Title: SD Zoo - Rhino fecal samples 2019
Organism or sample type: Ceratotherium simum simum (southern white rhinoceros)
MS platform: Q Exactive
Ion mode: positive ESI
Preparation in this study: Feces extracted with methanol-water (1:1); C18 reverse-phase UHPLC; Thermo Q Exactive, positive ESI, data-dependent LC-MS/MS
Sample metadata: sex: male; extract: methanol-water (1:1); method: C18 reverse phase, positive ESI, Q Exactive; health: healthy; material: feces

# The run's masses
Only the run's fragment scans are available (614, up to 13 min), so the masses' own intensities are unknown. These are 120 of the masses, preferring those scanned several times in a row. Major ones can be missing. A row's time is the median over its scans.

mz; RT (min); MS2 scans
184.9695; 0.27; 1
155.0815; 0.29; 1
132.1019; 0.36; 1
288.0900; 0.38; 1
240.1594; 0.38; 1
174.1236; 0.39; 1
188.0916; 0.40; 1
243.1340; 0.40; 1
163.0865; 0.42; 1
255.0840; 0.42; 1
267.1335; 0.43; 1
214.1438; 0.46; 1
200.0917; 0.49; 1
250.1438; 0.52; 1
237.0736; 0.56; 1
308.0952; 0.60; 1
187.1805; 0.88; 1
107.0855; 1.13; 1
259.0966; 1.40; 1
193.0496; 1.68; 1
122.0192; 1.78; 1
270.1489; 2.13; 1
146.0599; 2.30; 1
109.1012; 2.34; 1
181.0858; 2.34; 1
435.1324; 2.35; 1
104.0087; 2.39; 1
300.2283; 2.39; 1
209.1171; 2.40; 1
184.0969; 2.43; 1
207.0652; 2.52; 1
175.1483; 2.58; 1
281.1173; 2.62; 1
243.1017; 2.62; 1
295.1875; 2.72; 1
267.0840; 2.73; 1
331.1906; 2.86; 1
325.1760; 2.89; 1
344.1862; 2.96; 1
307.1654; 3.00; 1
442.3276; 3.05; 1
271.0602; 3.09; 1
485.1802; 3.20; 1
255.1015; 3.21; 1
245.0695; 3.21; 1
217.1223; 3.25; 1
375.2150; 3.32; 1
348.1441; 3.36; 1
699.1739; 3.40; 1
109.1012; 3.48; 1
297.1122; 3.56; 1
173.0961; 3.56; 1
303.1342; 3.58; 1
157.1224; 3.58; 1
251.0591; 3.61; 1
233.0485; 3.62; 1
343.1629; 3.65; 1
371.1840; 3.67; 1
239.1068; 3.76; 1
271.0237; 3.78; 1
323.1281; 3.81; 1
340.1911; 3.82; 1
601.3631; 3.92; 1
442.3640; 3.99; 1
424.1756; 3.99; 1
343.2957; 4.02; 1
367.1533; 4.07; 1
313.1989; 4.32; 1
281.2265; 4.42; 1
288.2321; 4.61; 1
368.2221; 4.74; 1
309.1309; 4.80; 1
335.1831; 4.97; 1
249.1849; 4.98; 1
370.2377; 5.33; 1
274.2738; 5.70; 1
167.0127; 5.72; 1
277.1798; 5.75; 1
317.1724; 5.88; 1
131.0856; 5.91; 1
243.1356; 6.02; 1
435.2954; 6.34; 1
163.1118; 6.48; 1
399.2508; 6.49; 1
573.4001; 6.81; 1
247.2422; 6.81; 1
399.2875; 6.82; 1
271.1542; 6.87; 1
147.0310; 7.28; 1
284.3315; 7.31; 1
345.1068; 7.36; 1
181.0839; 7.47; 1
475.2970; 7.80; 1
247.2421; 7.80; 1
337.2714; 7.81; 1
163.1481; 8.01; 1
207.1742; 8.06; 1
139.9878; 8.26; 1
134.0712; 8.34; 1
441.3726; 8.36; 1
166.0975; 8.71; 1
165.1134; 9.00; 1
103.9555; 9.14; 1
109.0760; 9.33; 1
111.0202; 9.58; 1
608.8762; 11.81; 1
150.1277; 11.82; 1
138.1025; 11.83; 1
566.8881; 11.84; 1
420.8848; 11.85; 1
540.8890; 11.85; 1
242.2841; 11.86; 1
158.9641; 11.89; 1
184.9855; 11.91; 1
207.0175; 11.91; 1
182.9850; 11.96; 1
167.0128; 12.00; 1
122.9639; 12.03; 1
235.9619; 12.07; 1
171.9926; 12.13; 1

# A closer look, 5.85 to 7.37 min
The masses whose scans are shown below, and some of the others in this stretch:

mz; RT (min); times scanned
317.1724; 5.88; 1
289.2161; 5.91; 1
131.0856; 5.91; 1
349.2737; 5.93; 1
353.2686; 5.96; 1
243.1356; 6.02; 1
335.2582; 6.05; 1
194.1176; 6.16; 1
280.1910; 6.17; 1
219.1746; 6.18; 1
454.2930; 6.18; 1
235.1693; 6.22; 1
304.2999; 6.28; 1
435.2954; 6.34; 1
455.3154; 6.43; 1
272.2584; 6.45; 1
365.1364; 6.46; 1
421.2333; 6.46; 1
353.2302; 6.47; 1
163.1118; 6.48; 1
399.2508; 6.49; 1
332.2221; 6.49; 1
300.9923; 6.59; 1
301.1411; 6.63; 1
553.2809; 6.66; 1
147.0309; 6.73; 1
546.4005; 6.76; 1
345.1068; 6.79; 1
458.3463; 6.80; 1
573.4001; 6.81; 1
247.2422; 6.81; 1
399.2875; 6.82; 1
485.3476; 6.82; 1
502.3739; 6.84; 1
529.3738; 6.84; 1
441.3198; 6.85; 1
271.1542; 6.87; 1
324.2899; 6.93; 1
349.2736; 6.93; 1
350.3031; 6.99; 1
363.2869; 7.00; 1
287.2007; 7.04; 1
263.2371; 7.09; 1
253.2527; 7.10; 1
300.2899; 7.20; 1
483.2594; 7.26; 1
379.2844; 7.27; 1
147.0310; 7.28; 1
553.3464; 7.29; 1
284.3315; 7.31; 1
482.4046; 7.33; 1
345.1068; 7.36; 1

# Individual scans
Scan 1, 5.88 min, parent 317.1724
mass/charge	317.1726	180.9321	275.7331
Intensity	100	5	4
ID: Ion formula C17H26NaO4+; adduct and structure open. This ion alone may not settle the call.

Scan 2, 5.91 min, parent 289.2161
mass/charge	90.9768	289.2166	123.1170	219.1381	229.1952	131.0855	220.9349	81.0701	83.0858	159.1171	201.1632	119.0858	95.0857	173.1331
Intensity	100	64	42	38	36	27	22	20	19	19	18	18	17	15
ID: Ion formula C19H29O2+; adduct and structure open. Confidence 1.00.
Peaks: m/z 81.0701 C6H9+; m/z 83.0858 C6H11+; m/z 95.0857 C7H11+; m/z 119.0858 C9H11+; m/z 123.1170 C9H15+; m/z 131.0855 C10H11+; m/z 159.1171 C12H15+; m/z 173.1331 C13H17+; m/z 201.1632 C15H21+ (loss of C4H8O2); m/z 219.1381 C14H19O2+ (loss of C5H10); m/z 229.1952 C17H25+ (loss of C2H4O2); m/z 289.2166 C19H29O2+ (precursor)

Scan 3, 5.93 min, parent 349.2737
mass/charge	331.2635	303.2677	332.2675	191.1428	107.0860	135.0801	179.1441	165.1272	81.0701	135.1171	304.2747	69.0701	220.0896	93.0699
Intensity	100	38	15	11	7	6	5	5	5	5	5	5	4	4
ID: Ion formula C22H37O3+; adduct and structure open. Confidence 1.00.
Peaks: m/z 69.0701 C5H9+; m/z 81.0701 C6H9+; m/z 93.0699 C7H9+; m/z 107.0860 C8H11+; m/z 135.0801 C9H11O+; m/z 135.1171 C10H15+; m/z 165.1272 C11H17O+; m/z 191.1428 C13H19O+; m/z 303.2677 C21H35O+ (loss of CH2O2); m/z 331.2635 C22H35O2+ (loss of H2O)

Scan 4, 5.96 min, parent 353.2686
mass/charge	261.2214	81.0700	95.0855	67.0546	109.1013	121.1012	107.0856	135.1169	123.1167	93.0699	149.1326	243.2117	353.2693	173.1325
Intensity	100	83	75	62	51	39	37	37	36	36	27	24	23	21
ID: A weak lead: MG 18:3, C21H36O4, [M+H]+. Confidence 0.57.
Peaks: m/z 67.0546 C5H7+; m/z 81.0700 C6H9+; m/z 93.0699 C7H9+; m/z 95.0855 C7H11+; m/z 107.0856 C8H11+; m/z 109.1013 C8H13+; m/z 121.1012 C9H13+; m/z 123.1167 C9H15+; m/z 135.1169 C10H15+; m/z 149.1326 C11H17+; m/z 173.1325 C13H17+; m/z 243.2117 C18H27+; m/z 261.2214 C18H29O+ (loss of C3H8O3); m/z 353.2693 C21H37O4+ (precursor)

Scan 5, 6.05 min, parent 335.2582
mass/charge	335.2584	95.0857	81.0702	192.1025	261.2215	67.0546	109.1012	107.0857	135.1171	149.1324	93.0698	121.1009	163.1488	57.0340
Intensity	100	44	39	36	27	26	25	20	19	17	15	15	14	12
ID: Likely formula C21H36O4 ([M+H-H2O]+, ion C21H35O3+). Confidence 0.81.
Peaks: m/z 57.0340 C3H5O+; m/z 67.0546 C5H7+; m/z 81.0702 C6H9+; m/z 93.0698 C7H9+; m/z 95.0857 C7H11+; m/z 107.0857 C8H11+; m/z 109.1012 C8H13+; m/z 121.1009 C9H13+; m/z 135.1171 C10H15+; m/z 149.1324 C11H17+; m/z 163.1488 C12H19+; m/z 261.2215 C18H29O+ (loss of C3H6O2); m/z 335.2584 C21H35O3+ (precursor)

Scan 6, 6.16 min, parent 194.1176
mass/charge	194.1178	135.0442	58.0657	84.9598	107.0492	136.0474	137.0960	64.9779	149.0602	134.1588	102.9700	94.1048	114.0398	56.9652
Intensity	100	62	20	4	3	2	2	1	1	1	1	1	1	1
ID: Ion formula C11H16NO2+; adduct and structure open. Confidence 1.00.
Candidates for C11H16NO2 [M]+, with the chance of each: 32% (4-carboxyphenyl)methyl-trimethylazanium, C[N+](C)(C)Cc1ccc(C(=O)O)cc1; 5% (3-carboxyphenyl)methyl-trimethylazanium, C[N+](C)(C)Cc1cccc(C(=O)O)c1; 63% other
Peaks: m/z 58.0657 C3H8N+; m/z 107.0492 C7H7O+ (loss of C4H9NO); m/z 135.0442 C8H7O2+ (loss of C3H9N); m/z 194.1178 C11H16NO2+ (precursor)

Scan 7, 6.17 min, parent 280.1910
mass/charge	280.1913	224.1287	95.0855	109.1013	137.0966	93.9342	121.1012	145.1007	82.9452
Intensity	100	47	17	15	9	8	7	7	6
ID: Ion formula probably C16H26NO3+. Confidence 0.73.
Peaks: m/z 95.0855 C7H11+; m/z 109.1013 C8H13+; m/z 121.1012 C9H13+; m/z 137.0966 C9H13O+; m/z 145.1007 C11H13+; m/z 224.1287 C12H18NO3+ (loss of C4H8); m/z 280.1913 C16H26NO3+ (precursor)

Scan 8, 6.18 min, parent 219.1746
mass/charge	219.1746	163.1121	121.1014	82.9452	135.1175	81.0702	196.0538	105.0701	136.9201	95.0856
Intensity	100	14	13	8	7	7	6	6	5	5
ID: Ion formula C15H23O+; adduct and structure open. Confidence 0.97.
Candidates for C15H22O [M+H]+, with the chance of each: 14% 2,2,7,7-tetramethyltricyclo[6.2.1.01,6]undec-5-en-11-one, CC1(C)C2=CCCC(C)(C)C23CCC1C3=O; 8% C=C1CCCC(C)(C)C12CC=C(C=O)CC2; 4% C=C1CCC(C(C)C)C12CC=C(C=O)CC2; 74% other
Peaks: m/z 81.0702 C6H9+; m/z 95.0856 C7H11+; m/z 105.0701 C8H9+; m/z 121.1014 C9H13+ (loss of C6H10O); m/z 135.1175 C10H15+ (loss of C5H8O); m/z 163.1121 C11H15O+ (loss of C4H8); m/z 219.1746 C15H23O+ (precursor)

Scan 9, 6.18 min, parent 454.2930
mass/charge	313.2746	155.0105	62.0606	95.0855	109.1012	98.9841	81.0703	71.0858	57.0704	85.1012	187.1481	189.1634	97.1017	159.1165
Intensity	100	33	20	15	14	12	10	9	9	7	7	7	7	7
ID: LPE 16:0, C21H44NO7P, [M+H]+; lysophosphatidylethanolamine by its class-specific fragments.
Peaks: m/z 57.0704 C4H9+; m/z 62.0606 C2H8NO+; m/z 71.0858 C5H11+; m/z 81.0703 C6H9+; m/z 85.1012 C6H13+; m/z 95.0855 C7H11+; m/z 97.1017 C7H13+; m/z 98.9841 H4O4P+; m/z 109.1012 C8H13+; m/z 155.0105 C3H8O5P+; m/z 159.1165 C12H15+; m/z 187.1481 C14H19+; m/z 189.1634 C14H21+; m/z 313.2746 C19H37O3+

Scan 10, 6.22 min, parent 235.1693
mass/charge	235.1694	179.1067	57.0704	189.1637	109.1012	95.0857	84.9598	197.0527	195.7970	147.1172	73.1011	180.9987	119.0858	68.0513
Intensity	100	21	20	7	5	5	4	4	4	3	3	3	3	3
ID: Ion formula C15H23O2+; adduct and structure open. Confidence 1.00.
Peaks: m/z 57.0704 C4H9+; m/z 73.1011 C5H13+; m/z 95.0857 C7H11+; m/z 109.1012 C8H13+; m/z 119.0858 C9H11+; m/z 147.1172 C11H15+ (loss of C4H8O2); m/z 179.1067 C11H15O2+ (loss of C4H8); m/z 189.1637 C14H21+ (loss of CH2O2); m/z 235.1694 C15H23O2+ (precursor)

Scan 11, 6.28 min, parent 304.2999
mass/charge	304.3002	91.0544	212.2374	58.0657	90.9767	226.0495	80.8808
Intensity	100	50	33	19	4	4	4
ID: Benzododecinium, CCCCCCCCCCCC[N+](C)(C)Cc1ccccc1 or a close isomer (C21H38N, [M]+). Confidence 0.96.
Peaks: m/z 58.0657 C3H8N+; m/z 91.0544 C7H7+; m/z 212.2374 C14H30N+ (loss of C7H8); m/z 304.3002 C21H38N+ (precursor)

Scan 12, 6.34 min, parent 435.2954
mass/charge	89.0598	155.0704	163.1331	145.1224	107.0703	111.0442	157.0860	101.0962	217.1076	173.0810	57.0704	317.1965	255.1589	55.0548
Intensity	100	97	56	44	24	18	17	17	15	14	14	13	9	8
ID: Neutral formula C22H42O8 ([M+H]+); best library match Bis[2-(2-butoxyethoxy)ethyl] hexandioate, SMILES CCCCOCCOCCOC(=O)CCCCC(=O)OCCOCCOCCCC.
Peaks: m/z 55.0548 C4H7+; m/z 57.0704 C4H9+; m/z 89.0598 C4H9O2+; m/z 101.0962 C6H13O+; m/z 107.0703 C4H11O3+; m/z 111.0442 C6H7O2+; m/z 145.1224 C8H17O2+; m/z 155.0704 C8H11O3+; m/z 157.0860 C8H13O3+; m/z 163.1331 C8H19O3+; m/z 173.0810 C8H13O4+; m/z 217.1076 C10H17O5+; m/z 317.1965 C16H29O6+

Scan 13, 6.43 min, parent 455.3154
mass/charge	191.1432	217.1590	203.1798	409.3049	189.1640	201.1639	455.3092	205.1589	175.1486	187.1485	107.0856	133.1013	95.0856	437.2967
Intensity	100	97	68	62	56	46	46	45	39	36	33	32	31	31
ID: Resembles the [M+H-H2O]+ spectrum of Asiatic Acid (CC1CCC2(C(=O)O)CCC3(C)C(=CCC4C5(C)CC(O)C(O)C(C)(CO)C5CCC43C)C2C1C, m/z 471.3469); the precursor differs by -CH4. 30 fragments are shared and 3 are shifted. That gives C29H43O4+. The formula is firmer than the structure.
Peaks: m/z 95.0856 C7H11+; m/z 107.0856 C8H11+; m/z 133.1013 C10H13+; m/z 175.1486 C13H19+; m/z 187.1485 C14H19+; m/z 189.1640 C14H21+; m/z 191.1432 C13H19O+; m/z 201.1639 C15H21+; m/z 203.1798 C15H23+; m/z 205.1589 C14H21O+

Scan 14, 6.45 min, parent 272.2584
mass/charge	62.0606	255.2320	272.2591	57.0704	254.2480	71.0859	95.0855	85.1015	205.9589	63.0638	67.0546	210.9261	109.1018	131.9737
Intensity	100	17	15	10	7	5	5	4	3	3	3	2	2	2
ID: Lipid: NAE 14:0 (C16H33NO2, [M+H]+).
Peaks: m/z 57.0704 C4H9+; m/z 62.0606 C2H8NO+; m/z 71.0859 C5H11+; m/z 95.0855 C7H11+; m/z 254.2480 C16H32NO+ (loss of H2O); m/z 255.2320 C16H31O2+ (loss of NH3); m/z 272.2591 C16H34NO2+ (precursor)

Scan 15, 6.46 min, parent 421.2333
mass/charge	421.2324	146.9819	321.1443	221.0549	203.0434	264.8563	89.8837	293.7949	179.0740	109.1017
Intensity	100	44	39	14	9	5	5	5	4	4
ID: Likely formula C18H39O7P ([M+Na]+, ion C18H39NaO7P+). Confidence 0.99.
Candidates for C18H39O7P [M+Na]+, with the chance of each: 17% Tri(butoxyethyl)phosphate, CCCCOCCOP(=O)(OCCOCCCC)OCCOCCCC; 83% other
Peaks: m/z 109.1017 C8H13+; m/z 146.9819 C2H5NaO4P+; m/z 221.0549 C6H15NaO5P+; m/z 321.1443 C12H27NaO6P+; m/z 421.2324 C18H39NaO7P+ (precursor)

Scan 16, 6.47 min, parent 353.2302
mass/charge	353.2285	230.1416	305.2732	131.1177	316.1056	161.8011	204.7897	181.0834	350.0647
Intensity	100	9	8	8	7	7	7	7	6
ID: Ion formula probably C18H34NaO5+. This ion alone may not settle the call.

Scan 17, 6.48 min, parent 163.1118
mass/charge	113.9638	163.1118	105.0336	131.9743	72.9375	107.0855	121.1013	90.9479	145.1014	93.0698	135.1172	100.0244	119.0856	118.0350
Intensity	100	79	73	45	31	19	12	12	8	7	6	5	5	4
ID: Ion formula probably C11H15O+.

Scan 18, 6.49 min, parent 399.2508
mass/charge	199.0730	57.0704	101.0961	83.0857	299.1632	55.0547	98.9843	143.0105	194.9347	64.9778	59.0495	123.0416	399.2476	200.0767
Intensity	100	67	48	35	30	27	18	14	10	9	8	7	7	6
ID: Comes out with scan 15, and together they fit one molecule, C18H39O7P, as [M+Na]+ there and [M+H]+ here. Best structure, with high confidence: Tri(butoxyethyl)phosphate, CCCCOCCOP(=O)(OCCOCCCC)OCCOCCCC (C18H39O7P, [M+H]+). Confidence 0.97.
Candidates for C18H39O7P [M+H]+, with the chance of each: 97% Tri(butoxyethyl)phosphate, CCCCOCCOP(=O)(OCCOCCCC)OCCOCCCC; 3% other
Peaks: m/z 55.0547 C4H7+; m/z 57.0704 C4H9+; m/z 59.0495 C3H7O+; m/z 83.0857 C6H11+; m/z 98.9843 H4O4P+; m/z 101.0961 C6H13O+; m/z 143.0105 C2H8O5P+; m/z 199.0730 C6H16O5P+; m/z 399.2476 C18H40O7P+ (precursor)

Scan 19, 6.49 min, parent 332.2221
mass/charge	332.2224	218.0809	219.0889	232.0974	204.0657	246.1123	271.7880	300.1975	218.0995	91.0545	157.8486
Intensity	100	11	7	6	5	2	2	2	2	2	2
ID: Ion formula C20H30NO3+; adduct and structure open. Confidence 1.00.
Peaks: m/z 91.0545 C7H7+; m/z 204.0657 C11H10NO3+; m/z 218.0809 C12H12NO3+; m/z 219.0889 C12H13NO3+•; m/z 232.0974 C13H14NO3+; m/z 246.1123 C14H16NO3+ (loss of C6H14); m/z 332.2224 C20H30NO3+ (precursor)

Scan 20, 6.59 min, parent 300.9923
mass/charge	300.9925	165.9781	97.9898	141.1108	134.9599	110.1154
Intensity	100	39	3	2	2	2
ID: Likely formula C14H8N2S3 ([M+H]+, ion C14H9N2S3+). Confidence 0.89.
Candidates for C14H8N2S3 [M+H]+, with the chance of each: 7% 2-[(2-cyanophenyl)trisulfanyl]benzonitrile, N#Cc1ccccc1SSSc1ccccc1C#N; 4% 4-[(4-cyanophenyl)trisulfanyl]benzonitrile, N#Cc1ccc(SSSc2ccc(C#N)cc2)cc1; 4% 1-isothiocyanato-4-(4-isothiocyanatophenyl)sulfanylbenzene, S=C=Nc1ccc(Sc2ccc(N=C=S)cc2)cc1; 85% other
Peaks: m/z 165.9781 C7H4NS2+; m/z 300.9925 C14H9N2S3+ (precursor)

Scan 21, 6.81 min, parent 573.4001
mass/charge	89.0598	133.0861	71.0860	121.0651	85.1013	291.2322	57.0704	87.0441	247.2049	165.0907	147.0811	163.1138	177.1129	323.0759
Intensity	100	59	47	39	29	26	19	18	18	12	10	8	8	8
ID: [M+H]+ of C31H56O9; a weak lead is CCCCCCCCCc1ccc(OCCOCCOCCOCCOCCOCCOCCOCCO)cc1 or something close to it. Confidence 0.53.
Candidates for C31H56O9 [M+H]+, with the chance of each: 36% CCCCCCCCCc1ccc(OCCOCCOCCOCCOCCOCCOCCOCCO)cc1; 4% CCCCCCC(C)(C)c1ccc(OCCOCCOCCOCCOCCOCCOCCOCCO)cc1; 3% CCCCC(CCCC)c1ccc(OCCOCCOCCOCCOCCOCCOCCOCCO)cc1; 57% other
Peaks: m/z 57.0704 C4H9+; m/z 71.0860 C5H11+; m/z 85.1013 C6H13+; m/z 87.0441 C4H7O2+; m/z 121.0651 C8H9O+; m/z 147.0811 C10H11O+; m/z 165.0907 C10H13O2+; m/z 247.2049 C17H27O+; m/z 291.2322 C19H31O2+

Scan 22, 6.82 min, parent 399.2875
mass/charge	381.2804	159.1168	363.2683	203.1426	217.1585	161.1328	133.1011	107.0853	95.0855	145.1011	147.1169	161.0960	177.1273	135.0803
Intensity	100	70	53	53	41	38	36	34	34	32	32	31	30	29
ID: Small ions: 161.1328 C12H17+, 159.1168 C12H15+, 147.1169 C11H15+, 145.1011 C11H13+, 135.0803 C9H11O+, 133.1011 C10H13+, 107.0853 C8H11+, 95.0855 C7H11+.

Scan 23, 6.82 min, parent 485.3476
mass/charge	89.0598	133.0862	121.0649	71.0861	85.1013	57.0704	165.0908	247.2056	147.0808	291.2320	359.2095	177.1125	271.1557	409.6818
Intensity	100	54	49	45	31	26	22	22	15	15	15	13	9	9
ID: [M+H]+ of C27H48O7; a weak lead is CCCCCCCCCc1ccc(OCCOCCOCCOCCOCCOCCO)cc1 or something close to it. Confidence 0.53.
Candidates for C27H48O7 [M+H]+, with the chance of each: 32% CCCCCCCCCc1ccc(OCCOCCOCCOCCOCCOCCO)cc1; 12% CCCCCCC(C)(C)c1ccc(OCCOCCOCCOCCOCCOCCO)cc1; 4% CCC(C)CCC(CC)c1ccc(OCCOCCOCCOCCOCCOCCO)cc1; 52% other
Peaks: m/z 57.0704 C4H9+; m/z 71.0861 C5H11+; m/z 85.1013 C6H13+; m/z 121.0649 C8H9O+; m/z 147.0808 C10H11O+; m/z 165.0908 C10H13O2+; m/z 247.2056 C17H27O+; m/z 291.2320 C19H31O2+

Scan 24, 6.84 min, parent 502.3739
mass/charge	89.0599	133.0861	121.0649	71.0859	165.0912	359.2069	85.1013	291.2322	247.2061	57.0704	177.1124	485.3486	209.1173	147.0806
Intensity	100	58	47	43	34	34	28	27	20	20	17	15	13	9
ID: Comes out with scan 23, and together they fit one molecule, C27H48O7, as [M+H]+ there and [M+NH4]+ here. So this ion is probably C27H52NO7+.
Peaks: m/z 57.0704 C4H9+; m/z 71.0859 C5H11+; m/z 85.1013 C6H13+; m/z 121.0649 C8H9O+; m/z 147.0806 C10H11O+; m/z 165.0912 C10H13O2+; m/z 209.1173 C12H17O3+; m/z 247.2061 C17H27O+; m/z 359.2069 C18H31O7+; m/z 485.3486 C27H49O7+ (loss of NH3)

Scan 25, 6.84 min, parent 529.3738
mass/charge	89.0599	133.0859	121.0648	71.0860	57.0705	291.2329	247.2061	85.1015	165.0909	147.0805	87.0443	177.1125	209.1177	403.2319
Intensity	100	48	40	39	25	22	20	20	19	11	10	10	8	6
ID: Likely formula C29H52O8 ([M+H]+, ion C29H53O8+). Confidence 0.98.
Candidates for C29H52O8 [M+H]+, with the chance of each: 43% CCCCCCCCCc1ccc(OCCOCCOCCOCCOCCOCCOCCO)cc1; 5% CCCCCCC(C)(C)c1ccc(OCCOCCOCCOCCOCCOCCOCCO)cc1; 3% CCCCCCCCCc1ccccc1OCCOCCOCCOCCOCCOCCOCCO; 49% other
Peaks: m/z 57.0705 C4H9+; m/z 71.0860 C5H11+; m/z 85.1015 C6H13+; m/z 87.0443 C4H7O2+; m/z 121.0648 C8H9O+; m/z 147.0805 C10H11O+; m/z 165.0909 C10H13O2+; m/z 209.1177 C12H17O3+; m/z 247.2061 C17H27O+; m/z 291.2329 C19H31O2+; m/z 403.2319 C20H35O8+

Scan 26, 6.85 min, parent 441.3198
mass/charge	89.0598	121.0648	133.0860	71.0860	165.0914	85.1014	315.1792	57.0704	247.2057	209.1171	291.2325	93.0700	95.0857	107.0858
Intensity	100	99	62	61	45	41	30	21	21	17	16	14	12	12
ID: [M+H]+ of C25H44O6; a weak lead is CCCCCCCCCc1ccc(OCCOCCOCCOCCOCCO)cc1 or something close to it. Confidence 0.52.
Candidates for C25H44O6 [M+H]+, with the chance of each: 28% CCCCCCCCCc1ccc(OCCOCCOCCOCCOCCO)cc1; 14% CCCCCCC(C)(C)c1ccc(OCCOCCOCCOCCOCCO)cc1; 58% other
Peaks: m/z 57.0704 C4H9+; m/z 71.0860 C5H11+; m/z 85.1014 C6H13+; m/z 93.0700 C7H9+; m/z 95.0857 C7H11+; m/z 107.0858 C8H11+; m/z 121.0648 C8H9O+; m/z 165.0914 C10H13O2+; m/z 209.1171 C12H17O3+; m/z 247.2057 C17H27O+; m/z 291.2325 C19H31O2+

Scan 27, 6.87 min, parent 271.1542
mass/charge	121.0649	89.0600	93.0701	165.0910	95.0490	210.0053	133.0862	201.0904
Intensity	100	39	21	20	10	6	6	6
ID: Ion formula C14H23O5+; adduct and structure open. Confidence 1.00.
Peaks: m/z 89.0600 C4H9O2+; m/z 93.0701 C7H9+; m/z 95.0490 C6H7O+; m/z 121.0649 C8H9O+; m/z 133.0862 C6H13O3+; m/z 165.0910 C10H13O2+; m/z 201.0904 C13H13O2+

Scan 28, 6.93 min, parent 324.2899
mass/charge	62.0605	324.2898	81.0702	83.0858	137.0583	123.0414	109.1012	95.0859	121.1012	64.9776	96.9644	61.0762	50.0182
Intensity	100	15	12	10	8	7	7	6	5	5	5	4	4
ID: NAE 18:2, C20H37NO2, [M+H]+; N-acylethanolamine by its class-specific fragments.
Peaks: m/z 62.0605 C2H8NO+; m/z 81.0702 C6H9+; m/z 83.0858 C6H11+; m/z 95.0859 C7H11+; m/z 109.1012 C8H13+; m/z 121.1012 C9H13+; m/z 324.2898 C20H38NO2+ (precursor)

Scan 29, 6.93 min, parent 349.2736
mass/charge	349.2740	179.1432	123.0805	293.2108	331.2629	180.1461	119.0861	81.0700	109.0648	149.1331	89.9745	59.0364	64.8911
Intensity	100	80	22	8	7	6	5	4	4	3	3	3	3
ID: Ion formula C22H37O3+; adduct and structure open. Confidence 1.00.
Peaks: m/z 81.0700 C6H9+; m/z 109.0648 C7H9O+; m/z 119.0861 C9H11+; m/z 123.0805 C8H11O+; m/z 179.1432 C12H19O+; m/z 293.2108 C18H29O3+ (loss of C4H8); m/z 331.2629 C22H35O2+ (loss of H2O); m/z 349.2740 C22H37O3+ (precursor)

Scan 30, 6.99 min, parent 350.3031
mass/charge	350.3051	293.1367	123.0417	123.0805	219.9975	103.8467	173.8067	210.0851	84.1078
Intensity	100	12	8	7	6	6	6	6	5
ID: Ion formula C20H41NNaO2+; adduct and structure open. This ion alone may not settle the call.

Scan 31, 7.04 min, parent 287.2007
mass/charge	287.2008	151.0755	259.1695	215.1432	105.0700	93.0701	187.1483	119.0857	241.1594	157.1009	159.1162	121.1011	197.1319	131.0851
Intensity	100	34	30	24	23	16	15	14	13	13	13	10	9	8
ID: Ion formula C19H27O2+; adduct and structure open. Confidence 0.99.
Peaks: m/z 93.0701 C7H9+; m/z 105.0700 C8H9+; m/z 119.0857 C9H11+; m/z 121.1011 C9H13+; m/z 131.0851 C10H11+; m/z 151.0755 C9H11O2+; m/z 157.1009 C12H13+; m/z 159.1162 C12H15+; m/z 187.1483 C14H19+; m/z 197.1319 C15H17+ (loss of C4H10O2); m/z 215.1432 C15H19O+ (loss of C4H8O); m/z 241.1594 C17H21O+ (loss of C2H6O); m/z 259.1695 C17H23O2+ (loss of C2H4); m/z 287.2008 C19H27O2+ (precursor)

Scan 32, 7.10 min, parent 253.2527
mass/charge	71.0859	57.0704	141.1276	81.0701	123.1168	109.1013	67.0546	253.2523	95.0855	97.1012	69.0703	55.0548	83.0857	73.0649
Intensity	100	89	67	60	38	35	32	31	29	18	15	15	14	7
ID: Ion formula C17H33O+; adduct and structure open. Confidence 1.00.
Peaks: m/z 55.0548 C4H7+; m/z 57.0704 C4H9+; m/z 67.0546 C5H7+; m/z 69.0703 C5H9+; m/z 71.0859 C5H11+; m/z 73.0649 C4H9O+; m/z 81.0701 C6H9+; m/z 83.0857 C6H11+; m/z 95.0855 C7H11+; m/z 97.1012 C7H13+; m/z 109.1013 C8H13+; m/z 123.1168 C9H15+; m/z 141.1276 C9H17O+; m/z 253.2523 C17H33O+ (precursor)

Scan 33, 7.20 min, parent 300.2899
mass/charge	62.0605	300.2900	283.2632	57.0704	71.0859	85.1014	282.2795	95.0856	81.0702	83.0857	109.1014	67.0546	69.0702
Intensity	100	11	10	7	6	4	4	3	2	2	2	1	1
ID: Level 2: Palmitoylethanolamide | C18H37NO2 | [M+H]+ | C(CCC)CCCCCCCCCCCC(=O)NCCO Chain isomers are possible.
Peaks: m/z 57.0704 C4H9+; m/z 62.0605 C2H8NO+; m/z 67.0546 C5H7+; m/z 69.0702 C5H9+; m/z 71.0859 C5H11+; m/z 81.0702 C6H9+; m/z 83.0857 C6H11+; m/z 85.1014 C6H13+; m/z 95.0856 C7H11+; m/z 109.1014 C8H13+; m/z 282.2795 C18H36NO+ (loss of H2O); m/z 283.2632 C18H35O2+ (loss of NH3); m/z 300.2900 C18H38NO2+ (precursor)

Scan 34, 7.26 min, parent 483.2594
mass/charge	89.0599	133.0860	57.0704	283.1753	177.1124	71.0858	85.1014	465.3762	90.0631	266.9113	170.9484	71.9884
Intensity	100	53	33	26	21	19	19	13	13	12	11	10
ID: Ranked ion formulas (unconfirmed): C25H39O9+, score 0.78. If C25H39O9+: fragment formulas: 283.1753 C12H27O7+, 177.1124 C8H17O4+, 133.0860 C6H13O3+, 89.0599 C4H9O2+, 85.1014 C6H13+, 71.0858 C5H11+, 57.0704 C4H9+.

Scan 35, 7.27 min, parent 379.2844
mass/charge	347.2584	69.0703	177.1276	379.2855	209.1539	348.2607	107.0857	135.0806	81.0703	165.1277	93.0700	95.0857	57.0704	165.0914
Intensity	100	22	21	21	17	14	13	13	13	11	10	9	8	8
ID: Ion formula C23H39O4+; adduct and structure open. Confidence 0.99.
Peaks: m/z 57.0704 C4H9+; m/z 69.0703 C5H9+; m/z 81.0703 C6H9+; m/z 93.0700 C7H9+; m/z 95.0857 C7H11+; m/z 107.0857 C8H11+; m/z 135.0806 C9H11O+; m/z 165.0914 C10H13O2+; m/z 165.1277 C11H17O+; m/z 177.1276 C12H17O+; m/z 209.1539 C13H21O2+; m/z 347.2584 C22H35O3+ (loss of CH4O); m/z 379.2855 C23H39O4+ (precursor)

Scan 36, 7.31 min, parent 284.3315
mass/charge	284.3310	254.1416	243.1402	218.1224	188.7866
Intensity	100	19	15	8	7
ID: Ion formula probably C19H42N+.

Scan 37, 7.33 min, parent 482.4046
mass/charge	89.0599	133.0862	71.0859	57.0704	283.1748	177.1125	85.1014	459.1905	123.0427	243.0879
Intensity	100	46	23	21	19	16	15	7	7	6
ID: Likely formula C25H52O7 ([M+NH4]+, ion C25H56NO7+). Confidence 0.97.
Peaks: m/z 57.0704 C4H9+; m/z 71.0859 C5H11+; m/z 85.1014 C6H13+; m/z 283.1748 C12H27O7+

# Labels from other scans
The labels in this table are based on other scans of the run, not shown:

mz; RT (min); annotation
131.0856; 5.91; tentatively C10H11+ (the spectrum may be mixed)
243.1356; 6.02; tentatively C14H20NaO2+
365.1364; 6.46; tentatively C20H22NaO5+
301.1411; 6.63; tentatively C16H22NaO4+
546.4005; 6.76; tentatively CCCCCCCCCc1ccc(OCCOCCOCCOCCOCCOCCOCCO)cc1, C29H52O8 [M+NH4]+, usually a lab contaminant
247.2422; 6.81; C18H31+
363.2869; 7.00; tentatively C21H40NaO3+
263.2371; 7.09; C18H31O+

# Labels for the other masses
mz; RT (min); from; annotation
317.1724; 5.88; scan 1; probably C17H26NaO4+
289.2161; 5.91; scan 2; C19H29O2+
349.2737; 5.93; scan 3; C22H37O3+
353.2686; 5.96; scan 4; tentatively MG 18:3, C21H36O4 [M+H]+
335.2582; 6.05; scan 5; probably C21H36O4 [M+H-H2O]+
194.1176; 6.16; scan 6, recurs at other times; C11H16NO2+ (perhaps background, or a peak's tail)
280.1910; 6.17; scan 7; tentatively C16H26NO3+
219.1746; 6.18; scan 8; C15H23O+
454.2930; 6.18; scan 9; LPE 16:0, C21H44NO7P [M+H]+
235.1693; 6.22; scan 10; C15H23O2+
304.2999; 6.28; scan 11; Benzododecinium or an isomer, C21H38N [M]+, usually a lab contaminant
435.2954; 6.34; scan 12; putatively Bis[2-(2-butoxyethoxy)ethyl] hexandioate, C22H42O8 [M+H]+, usually a lab contaminant
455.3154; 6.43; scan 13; C29H43O4+
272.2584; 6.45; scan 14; NAE 14:0, C16H33NO2 [M+H]+
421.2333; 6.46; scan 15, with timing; probably [M+Na]+ of the molecule that gives 399.2508 (Tri(butoxyethyl)phosphate), usually a lab contaminant
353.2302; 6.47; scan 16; tentatively C18H34NaO5+
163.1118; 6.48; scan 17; tentatively C11H15O+
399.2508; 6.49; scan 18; Tri(butoxyethyl)phosphate, C18H39O7P [M+H]+, usually a lab contaminant
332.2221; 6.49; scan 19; C20H30NO3+
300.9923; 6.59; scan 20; probably C14H8N2S3 [M+H]+
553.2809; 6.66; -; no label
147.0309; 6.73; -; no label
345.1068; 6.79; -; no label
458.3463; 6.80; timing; probably [M+NH4]+ of the molecule that gives 441.3198 (tentatively CCCCCCCCCc1ccc(OCCOCCOCCOCCOCCO)cc1 or an isomer), usually a lab contaminant
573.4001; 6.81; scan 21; tentatively CCCCCCCCCc1ccc(OCCOCCOCCOCCOCCOCCOCCOCCO)cc1 or an isomer, C31H56O9 [M+H]+, usually a lab contaminant
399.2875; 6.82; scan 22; no label
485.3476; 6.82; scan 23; tentatively CCCCCCCCCc1ccc(OCCOCCOCCOCCOCCOCCO)cc1 or an isomer, C27H48O7 [M+H]+, usually a lab contaminant
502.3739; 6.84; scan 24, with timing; probably [M+NH4]+ of the molecule that gives 485.3476 (tentatively CCCCCCCCCc1ccc(OCCOCCOCCOCCOCCOCCO)cc1 or an isomer), usually a lab contaminant
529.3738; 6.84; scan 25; probably C29H52O8 [M+H]+
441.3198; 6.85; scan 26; tentatively CCCCCCCCCc1ccc(OCCOCCOCCOCCOCCO)cc1 or an isomer, C25H44O6 [M+H]+, usually a lab contaminant
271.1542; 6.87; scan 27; C14H23O5+
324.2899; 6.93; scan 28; NAE 18:2, C20H37NO2 [M+H]+
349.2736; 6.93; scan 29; C22H37O3+
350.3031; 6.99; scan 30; probably C20H41NNaO2+
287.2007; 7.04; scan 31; C19H27O2+
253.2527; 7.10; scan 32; C17H33O+
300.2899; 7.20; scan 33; putatively Palmitoylethanolamide or an isomer, C18H37NO2 [M+H]+
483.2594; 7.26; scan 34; no label
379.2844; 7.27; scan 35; C23H39O4+
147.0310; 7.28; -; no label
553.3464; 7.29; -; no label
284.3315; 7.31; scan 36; tentatively C19H42N+
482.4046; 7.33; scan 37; probably C25H52O7 [M+NH4]+
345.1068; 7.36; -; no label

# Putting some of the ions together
- At 6.49 min, 2 masses probably come from one molecule, Tri(butoxyethyl)phosphate (C18H39O7P), usually a lab contaminant: 399.2508 [M+H]+ and 421.2333 [M+Na]+.
- At 6.82 min, 2 masses probably come from one molecule, tentatively CCCCCCCCCc1ccc(OCCOCCOCCOCCOCCOCCO)cc1 or an isomer (C27H48O7), usually a lab contaminant: 485.3476 [M+H]+ and 502.3739 [M+NH4]+.
- At 6.85 min, 2 masses probably come from one molecule, tentatively CCCCCCCCCc1ccc(OCCOCCOCCOCCOCCO)cc1 or an isomer (C25H44O6), usually a lab contaminant: 441.3198 [M+H]+ and 458.3463 [M+NH4]+.